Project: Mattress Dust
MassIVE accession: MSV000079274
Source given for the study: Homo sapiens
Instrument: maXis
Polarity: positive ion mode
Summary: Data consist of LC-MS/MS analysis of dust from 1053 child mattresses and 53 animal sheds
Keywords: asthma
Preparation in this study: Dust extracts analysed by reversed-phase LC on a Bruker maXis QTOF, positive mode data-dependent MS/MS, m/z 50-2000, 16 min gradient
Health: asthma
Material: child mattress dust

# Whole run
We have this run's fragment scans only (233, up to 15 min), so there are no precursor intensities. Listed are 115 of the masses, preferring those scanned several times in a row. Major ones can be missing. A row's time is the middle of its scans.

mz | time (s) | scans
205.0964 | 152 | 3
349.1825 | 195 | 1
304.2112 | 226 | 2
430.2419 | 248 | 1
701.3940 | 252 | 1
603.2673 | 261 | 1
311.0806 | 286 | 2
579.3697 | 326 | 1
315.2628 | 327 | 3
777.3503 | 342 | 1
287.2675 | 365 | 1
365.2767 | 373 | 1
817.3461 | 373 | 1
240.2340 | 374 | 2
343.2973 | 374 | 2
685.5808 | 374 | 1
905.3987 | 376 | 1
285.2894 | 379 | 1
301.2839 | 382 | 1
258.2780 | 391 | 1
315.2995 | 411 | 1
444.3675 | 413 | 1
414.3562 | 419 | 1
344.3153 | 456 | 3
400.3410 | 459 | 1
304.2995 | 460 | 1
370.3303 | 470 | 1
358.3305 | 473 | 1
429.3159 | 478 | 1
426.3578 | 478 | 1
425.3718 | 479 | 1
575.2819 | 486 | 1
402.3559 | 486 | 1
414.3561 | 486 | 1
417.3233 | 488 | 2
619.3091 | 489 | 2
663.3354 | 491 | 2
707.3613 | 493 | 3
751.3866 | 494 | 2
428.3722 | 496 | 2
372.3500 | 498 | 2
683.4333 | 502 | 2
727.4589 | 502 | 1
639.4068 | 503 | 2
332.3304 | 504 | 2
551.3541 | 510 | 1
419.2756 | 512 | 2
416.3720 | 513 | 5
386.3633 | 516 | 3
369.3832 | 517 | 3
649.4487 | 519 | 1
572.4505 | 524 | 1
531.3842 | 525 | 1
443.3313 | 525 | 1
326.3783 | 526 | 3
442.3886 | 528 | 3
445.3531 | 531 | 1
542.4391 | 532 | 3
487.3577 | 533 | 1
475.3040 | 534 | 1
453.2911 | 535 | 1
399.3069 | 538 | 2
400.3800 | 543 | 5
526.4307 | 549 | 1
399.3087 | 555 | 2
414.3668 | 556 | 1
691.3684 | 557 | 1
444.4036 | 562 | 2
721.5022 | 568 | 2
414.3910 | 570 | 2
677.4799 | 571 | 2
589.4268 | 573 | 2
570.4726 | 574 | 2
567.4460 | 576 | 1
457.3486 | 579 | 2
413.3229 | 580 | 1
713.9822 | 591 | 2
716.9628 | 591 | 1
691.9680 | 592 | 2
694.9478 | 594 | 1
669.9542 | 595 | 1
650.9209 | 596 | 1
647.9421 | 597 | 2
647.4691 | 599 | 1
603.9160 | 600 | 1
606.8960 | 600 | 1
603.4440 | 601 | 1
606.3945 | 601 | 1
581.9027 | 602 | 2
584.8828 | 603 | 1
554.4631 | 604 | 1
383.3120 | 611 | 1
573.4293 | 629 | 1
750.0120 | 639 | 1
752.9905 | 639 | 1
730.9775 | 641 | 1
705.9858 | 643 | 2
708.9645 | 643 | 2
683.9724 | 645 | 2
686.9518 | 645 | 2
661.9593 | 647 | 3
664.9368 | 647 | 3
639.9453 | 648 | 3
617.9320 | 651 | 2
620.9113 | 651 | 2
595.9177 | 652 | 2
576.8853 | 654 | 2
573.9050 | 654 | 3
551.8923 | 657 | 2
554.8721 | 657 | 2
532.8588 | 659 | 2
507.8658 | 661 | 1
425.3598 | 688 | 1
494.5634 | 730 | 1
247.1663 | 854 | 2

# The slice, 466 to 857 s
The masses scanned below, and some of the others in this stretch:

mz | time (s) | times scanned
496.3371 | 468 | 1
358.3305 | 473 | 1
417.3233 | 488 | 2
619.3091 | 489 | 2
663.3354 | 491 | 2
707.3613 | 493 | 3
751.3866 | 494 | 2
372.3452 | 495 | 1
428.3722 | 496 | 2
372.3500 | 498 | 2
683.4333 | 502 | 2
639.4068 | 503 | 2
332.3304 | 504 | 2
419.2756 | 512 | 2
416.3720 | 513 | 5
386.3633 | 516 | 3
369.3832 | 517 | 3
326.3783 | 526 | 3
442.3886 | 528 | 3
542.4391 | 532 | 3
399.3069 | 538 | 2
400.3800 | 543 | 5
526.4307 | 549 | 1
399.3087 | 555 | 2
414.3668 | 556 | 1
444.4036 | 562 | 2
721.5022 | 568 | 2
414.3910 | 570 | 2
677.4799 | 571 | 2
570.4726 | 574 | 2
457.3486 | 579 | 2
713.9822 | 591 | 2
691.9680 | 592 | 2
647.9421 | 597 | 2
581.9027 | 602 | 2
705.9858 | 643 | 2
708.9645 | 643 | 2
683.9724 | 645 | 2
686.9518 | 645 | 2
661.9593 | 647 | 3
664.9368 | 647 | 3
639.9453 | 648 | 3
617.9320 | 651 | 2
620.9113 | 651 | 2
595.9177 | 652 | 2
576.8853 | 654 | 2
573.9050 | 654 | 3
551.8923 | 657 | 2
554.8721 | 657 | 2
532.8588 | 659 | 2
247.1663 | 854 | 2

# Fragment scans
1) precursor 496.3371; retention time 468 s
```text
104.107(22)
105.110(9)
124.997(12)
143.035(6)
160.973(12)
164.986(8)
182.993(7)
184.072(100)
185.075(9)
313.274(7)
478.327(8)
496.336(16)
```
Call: Level 3: LPC 16:0 | C24H50NO7P | [M+H]+. Branching and the place of the chain on the backbone are not determined.
Assigned peaks:
496.336 precursor
478.327 C24H49NO6P+ loss of H2O
313.274 C19H37O3+
184.072 C5H15NO4P+
143.035 C6H7O4+
104.107 C5H14NO+

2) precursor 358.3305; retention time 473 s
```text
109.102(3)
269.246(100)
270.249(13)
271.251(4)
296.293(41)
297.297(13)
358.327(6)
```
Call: Ion formula C21H44NO3+; adduct and structure open. Confidence 0.99. Likely class: Fatty Acyls.
Assigned peaks:
358.327 precursor
296.293 C19H38NO+ loss of C2H6O2
269.246 C17H33O2+ loss of C4H11NO

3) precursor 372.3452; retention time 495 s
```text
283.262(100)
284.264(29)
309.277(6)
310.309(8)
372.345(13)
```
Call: Ion formula C22H46NO3+; adduct and structure open. Confidence 0.98.
Assigned peaks:
372.345 precursor
310.309 C20H40NO+ loss of C2H6O2
309.277 C20H37O2+
283.262 C18H35O2+ loss of C4H11NO

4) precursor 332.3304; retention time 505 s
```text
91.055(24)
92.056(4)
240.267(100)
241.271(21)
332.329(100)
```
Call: [M]+ of C23H42N: Benzyl-dimethyl-tetradecylammonium, CCCCCCCCCCCCCC[N+](C)(C)Cc1ccccc1, or an isomer much like it. Confidence 0.97.
Assigned peaks:
332.329 precursor
240.267 C16H34N+ loss of C7H8
91.055 C7H7+

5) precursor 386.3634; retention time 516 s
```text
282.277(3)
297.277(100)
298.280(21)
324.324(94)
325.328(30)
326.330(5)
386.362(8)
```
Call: Ion formula C23H48NO3+; adduct and structure open. Confidence 0.91.
Assigned peaks:
386.362 precursor
324.324 C21H42NO+ loss of C2H6O2
297.277 C19H37O2+ loss of C4H11NO

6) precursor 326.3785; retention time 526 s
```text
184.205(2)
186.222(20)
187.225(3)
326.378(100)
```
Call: [M]+ of C22H48N: Didecyl-dimethylammonium, CCCCCCCCCC[N+](C)(C)CCCCCCCCCC, or an isomer much like it. Confidence 0.96.
Assigned peaks:
326.378 precursor
186.222 C12H28N+
184.205 C12H26N+

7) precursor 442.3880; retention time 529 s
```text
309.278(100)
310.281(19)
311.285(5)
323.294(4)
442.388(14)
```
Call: Tentative composition C26H52NO4+. This scan alone may not settle the call. Confidence 0.87.
Assigned peaks:
442.388 precursor
309.278 C20H37O2+

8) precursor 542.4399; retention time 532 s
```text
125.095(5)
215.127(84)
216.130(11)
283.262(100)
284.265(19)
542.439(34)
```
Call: Tentative composition C31H60NO6+. Confidence 0.67.
Assigned peaks:
542.439 precursor
283.262 C18H35O2+
215.127 C11H19O4+
125.095 C8H13O+
Ranked candidates for C31H60NO6 [M]+:
CCCCCCCCCCCCCCCC(=O)OCC[N+](C)(C)CCOC(=O)CCCCCCCC(=O)O (in silico): 0.15
other: 0.85

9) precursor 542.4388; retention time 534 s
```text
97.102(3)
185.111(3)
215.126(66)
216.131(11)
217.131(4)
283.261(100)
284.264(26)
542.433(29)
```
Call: Tentative composition C31H60NO6+. Confidence 0.67.
Assigned peaks:
283.261 C18H35O2+
215.126 C11H19O4+
Ranked candidates for C31H60NO6 [M]+:
CCCCCCCCCCCCCCCC(=O)OCC[N+](C)(C)CCOC(=O)CCCCCCCC(=O)O (in silico): 0.15
other: 0.85

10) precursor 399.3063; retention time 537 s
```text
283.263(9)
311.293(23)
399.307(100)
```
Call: Likely formula C21H44O5 ([M+Na]+, ion C21H44NaO5+). Another ion of the same compound would help confirm this. Confidence 0.73.
Assigned peaks:
399.307 precursor
311.293 C20H39O2+
283.263 C18H35O2+

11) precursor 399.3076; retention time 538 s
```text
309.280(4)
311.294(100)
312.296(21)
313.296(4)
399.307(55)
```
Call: Tentatively 2-[2-[2-(2-tridecan-7-yloxyethoxy)ethoxy]ethoxy]ethanol, CCCCCCC(CCCCCC)OCCOCCOCCOCCO or a related isomer (C21H44O5, [M+Na]+). Confidence 0.52. Likely class: Organooxygen compounds. Another ion of the same compound would help confirm this.
Assigned peaks:
399.307 precursor
311.294 C20H39O2+

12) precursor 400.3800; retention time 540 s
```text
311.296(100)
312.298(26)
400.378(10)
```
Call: Tentatively 2-hydroxyethyl-dimethyl-(2-octadecanoyloxyethyl)azanium, CCCCCCCCCCCCCCCCCC(=O)OCC[N+](C)(C)CCO or a related isomer (C24H50NO3, [M]+). Confidence 0.59.
Assigned peaks:
400.378 precursor
311.296 C20H39O2+ loss of C4H11NO

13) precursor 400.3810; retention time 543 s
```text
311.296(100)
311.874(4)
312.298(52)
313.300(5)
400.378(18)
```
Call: Tentatively 2-hydroxyethyl-dimethyl-(2-octadecanoyloxyethyl)azanium, CCCCCCCCCCCCCCCCCC(=O)OCC[N+](C)(C)CCO or a related isomer (C24H50NO3, [M]+). Confidence 0.59.
Assigned peaks:
400.378 precursor
311.296 C20H39O2+ loss of C4H11NO

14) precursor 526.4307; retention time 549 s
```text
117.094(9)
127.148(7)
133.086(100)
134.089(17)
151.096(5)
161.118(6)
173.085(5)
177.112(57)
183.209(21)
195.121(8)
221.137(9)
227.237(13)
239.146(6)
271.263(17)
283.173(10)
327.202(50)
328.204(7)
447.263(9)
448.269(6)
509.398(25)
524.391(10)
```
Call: Likely formula C27H56O8 ([M+NH4]+, ion C27H60NO8+). Confidence 0.98.
Assigned peaks:
327.202 C14H31O8+
283.173 C12H27O7+
271.263 C17H35O2+
239.146 C10H23O6+
227.237 C15H31O+
195.121 C8H19O5+
183.209 C13H27+
161.118 C8H17O3+
151.096 C6H15O4+
127.148 C9H19+
Ranked candidates for C27H56O8 [M+NH4]+:
CCCCCCCCCCCCCOCCOCCOCCOCCOCCOCCOCCO: 0.23
CC(C)CCCCCCCCCCOCCOCCOCCOCCOCCOCCOCCO: 0.15
other: 0.62

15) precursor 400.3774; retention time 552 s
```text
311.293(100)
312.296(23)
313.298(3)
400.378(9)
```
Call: Tentatively 2-hydroxyethyl-dimethyl-(2-octadecanoyloxyethyl)azanium, CCCCCCCCCCCCCCCCCC(=O)OCC[N+](C)(C)CCO or a related isomer (C24H50NO3, [M]+). Confidence 0.59.
Assigned peaks:
400.378 precursor
311.293 C20H39O2+ loss of C4H11NO

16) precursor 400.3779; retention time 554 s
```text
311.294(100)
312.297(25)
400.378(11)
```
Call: Tentatively 2-hydroxyethyl-dimethyl-(2-octadecanoyloxyethyl)azanium, CCCCCCCCCCCCCCCCCC(=O)OCC[N+](C)(C)CCO or a related isomer (C24H50NO3, [M]+). Confidence 0.59.
Assigned peaks:
400.378 precursor
311.294 C20H39O2+ loss of C4H11NO

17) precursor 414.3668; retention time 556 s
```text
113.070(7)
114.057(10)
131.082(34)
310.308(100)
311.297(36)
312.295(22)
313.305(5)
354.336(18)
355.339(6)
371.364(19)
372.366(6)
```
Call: Likely formula C23H47N3O3 ([M+H]+, ion C23H48N3O3+). Confidence 0.91.
Assigned peaks:
371.364 C22H47N2O2+ loss of HNCO
354.336 C22H44NO2+ loss of CH4N2O
311.297 C20H39O2+
310.308 C20H40NO+
131.082 C5H11N2O2+
114.057 C5H8NO2+
113.070 C5H9N2O+
Ranked candidates for C23H47N3O3 [M+H]+:
N-[2-[carbamoyl(2-hydroxyethyl)amino]ethyl]octadecanamide, CCCCCCCCCCCCCCCCCC(=O)NCCN(CCO)C(N)=O: 0.48
other: 0.52

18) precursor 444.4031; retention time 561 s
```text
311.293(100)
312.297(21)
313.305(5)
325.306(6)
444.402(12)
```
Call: Tentative composition C26H54NO4+. Confidence 0.68.
Assigned peaks:
444.402 precursor
325.306 C21H41O2+
311.293 C20H39O2+
Ranked candidates for C26H54NO4 [M]+:
CCCCCCCCCCCCCCCCCC(=O)OCC[N+](C)(C)CCOCCO (in silico): 0.11
other: 0.89

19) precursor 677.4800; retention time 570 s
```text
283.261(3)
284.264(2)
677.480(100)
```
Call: Likely formula C34H70O11 ([M+Na]+, ion C34H70NaO11+). Another ion of the same compound would help confirm this. Confidence 0.92.
Assigned peaks:
677.480 precursor
283.261 C18H35O2+

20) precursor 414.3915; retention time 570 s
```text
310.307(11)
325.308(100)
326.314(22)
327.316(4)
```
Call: Likely formula C25H52NO3 ([M]+, ion C25H52NO3+). Confidence 0.84.
Assigned peaks:
325.308 C21H41O2+ loss of C4H11NO
310.307 C20H40NO+
Ranked candidates for C25H52NO3 [M]+:
CCCCCCCCCCCCCCCCCC(=O)OCCC[N+](C)(C)CCO (in silico): 0.11
other: 0.89

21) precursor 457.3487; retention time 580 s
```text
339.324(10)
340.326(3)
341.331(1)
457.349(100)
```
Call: Likely formula C24H50O6 ([M+Na]+, ion C24H50NaO6+). Another ion of the same compound would help confirm this. Confidence 0.91.
Assigned peaks:
457.349 precursor
339.324 C22H43O2+

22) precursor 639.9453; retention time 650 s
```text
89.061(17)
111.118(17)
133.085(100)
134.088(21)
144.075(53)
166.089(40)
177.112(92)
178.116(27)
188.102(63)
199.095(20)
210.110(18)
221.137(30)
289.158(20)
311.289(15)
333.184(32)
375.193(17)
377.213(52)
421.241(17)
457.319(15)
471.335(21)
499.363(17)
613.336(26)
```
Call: Low-mass fragments fit 111.118 C8H15+, 89.061 C4H9O2+. Possible markers: 89.061 (polyethylene glycol unit). Formula: undetermined. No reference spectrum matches.

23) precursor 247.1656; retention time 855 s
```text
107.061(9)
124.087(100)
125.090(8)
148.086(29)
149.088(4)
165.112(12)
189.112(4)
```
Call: Tentative composition C12H19N6+. Confidence 0.74.
Assigned peaks:
189.112 C10H13N4+ loss of C2H6N2
165.112 C8H13N4+ loss of C4H6N2
148.086 C8H10N3+ loss of C4H9N3
124.087 C6H10N3+
107.061 C6H7N2+

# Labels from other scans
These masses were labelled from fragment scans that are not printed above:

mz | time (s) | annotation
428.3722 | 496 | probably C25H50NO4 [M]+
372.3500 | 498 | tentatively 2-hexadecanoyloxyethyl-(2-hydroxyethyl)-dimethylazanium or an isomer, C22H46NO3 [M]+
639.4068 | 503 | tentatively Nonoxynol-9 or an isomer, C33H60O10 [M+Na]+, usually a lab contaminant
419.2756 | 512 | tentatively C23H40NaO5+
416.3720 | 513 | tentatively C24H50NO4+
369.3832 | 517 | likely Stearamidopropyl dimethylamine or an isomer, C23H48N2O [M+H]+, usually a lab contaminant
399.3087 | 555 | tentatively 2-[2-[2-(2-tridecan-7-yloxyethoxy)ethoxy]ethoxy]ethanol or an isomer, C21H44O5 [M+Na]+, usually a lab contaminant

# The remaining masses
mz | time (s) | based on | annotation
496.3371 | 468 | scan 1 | LPC 16:0, C24H50NO7P [M+H]+
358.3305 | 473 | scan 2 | C21H44NO3+
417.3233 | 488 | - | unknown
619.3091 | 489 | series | likely a PEG-type polymer or detergent, in a series 44.026 Da apart in neutral mass
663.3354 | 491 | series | likely a PEG-type polymer or detergent, in a series 44.026 Da apart in neutral mass
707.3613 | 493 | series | likely a PEG-type polymer or detergent, in a series 44.026 Da apart in neutral mass
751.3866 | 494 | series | likely a PEG-type polymer or detergent, in a series 44.026 Da apart in neutral mass
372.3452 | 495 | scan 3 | C22H46NO3+
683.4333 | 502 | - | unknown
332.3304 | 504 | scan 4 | Benzyl-dimethyl-tetradecylammonium or an isomer, C23H42N [M]+, usually a lab contaminant
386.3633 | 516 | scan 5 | C23H48NO3+
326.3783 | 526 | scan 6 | Didecyl-dimethylammonium or an isomer, C22H48N [M]+, usually a lab contaminant
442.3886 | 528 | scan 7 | tentatively C26H52NO4+
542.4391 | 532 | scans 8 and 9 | tentatively C31H60NO6+
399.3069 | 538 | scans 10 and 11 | tentatively 2-[2-[2-(2-tridecan-7-yloxyethoxy)ethoxy]ethoxy]ethanol or an isomer, C21H44O5 [M+Na]+, usually a lab contaminant
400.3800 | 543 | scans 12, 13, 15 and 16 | tentatively 2-hydroxyethyl-dimethyl-(2-octadecanoyloxyethyl)azanium or an isomer, C24H50NO3 [M]+, usually a lab contaminant
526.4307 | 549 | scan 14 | probably C27H56O8 [M+NH4]+
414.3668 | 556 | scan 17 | probably C23H47N3O3 [M+H]+
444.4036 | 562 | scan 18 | tentatively C26H54NO4+
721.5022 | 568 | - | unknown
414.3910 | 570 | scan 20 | probably C25H52NO3 [M]+
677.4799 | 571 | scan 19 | probably C34H70O11 [M+Na]+
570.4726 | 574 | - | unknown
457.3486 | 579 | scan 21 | probably C24H50O6 [M+Na]+
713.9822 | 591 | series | likely a PEG-type polymer or detergent, in a series 44.026 Da apart in neutral mass
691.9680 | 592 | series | likely a PEG-type polymer or detergent, in a series 44.026 Da apart in neutral mass
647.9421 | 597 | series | likely a PEG-type polymer or detergent, in a series 44.026 Da apart in neutral mass
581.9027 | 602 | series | likely a PEG-type polymer or detergent, in a series 44.026 Da apart in neutral mass
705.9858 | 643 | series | likely a PEG-type polymer or detergent, in a series 44.026 Da apart in neutral mass
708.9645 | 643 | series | likely a PEG-type polymer or detergent, in a series 44.026 Da apart in neutral mass
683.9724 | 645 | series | likely a PEG-type polymer or detergent, in a series 44.026 Da apart in neutral mass
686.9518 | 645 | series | likely a PEG-type polymer or detergent, in a series 44.026 Da apart in neutral mass
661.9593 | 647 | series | likely a PEG-type polymer or detergent, in a series 44.026 Da apart in neutral mass
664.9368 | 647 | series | likely a PEG-type polymer or detergent, in a series 44.026 Da apart in neutral mass
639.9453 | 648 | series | likely a PEG-type polymer or detergent, in a series 44.026 Da apart in neutral mass
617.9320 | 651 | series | likely a PEG-type polymer or detergent, in a series 44.026 Da apart in neutral mass
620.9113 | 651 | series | likely a PEG-type polymer or detergent, in a series 44.026 Da apart in neutral mass
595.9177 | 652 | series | likely a PEG-type polymer or detergent, in a series 44.026 Da apart in neutral mass
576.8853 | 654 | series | likely a PEG-type polymer or detergent, in a series 44.026 Da apart in neutral mass
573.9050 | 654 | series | likely a PEG-type polymer or detergent, in a series 44.026 Da apart in neutral mass
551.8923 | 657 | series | likely a PEG-type polymer or detergent, in a series 44.026 Da apart in neutral mass
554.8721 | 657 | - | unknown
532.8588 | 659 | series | likely a PEG-type polymer or detergent, in a series 44.026 Da apart in neutral mass
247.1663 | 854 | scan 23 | tentatively C12H19N6+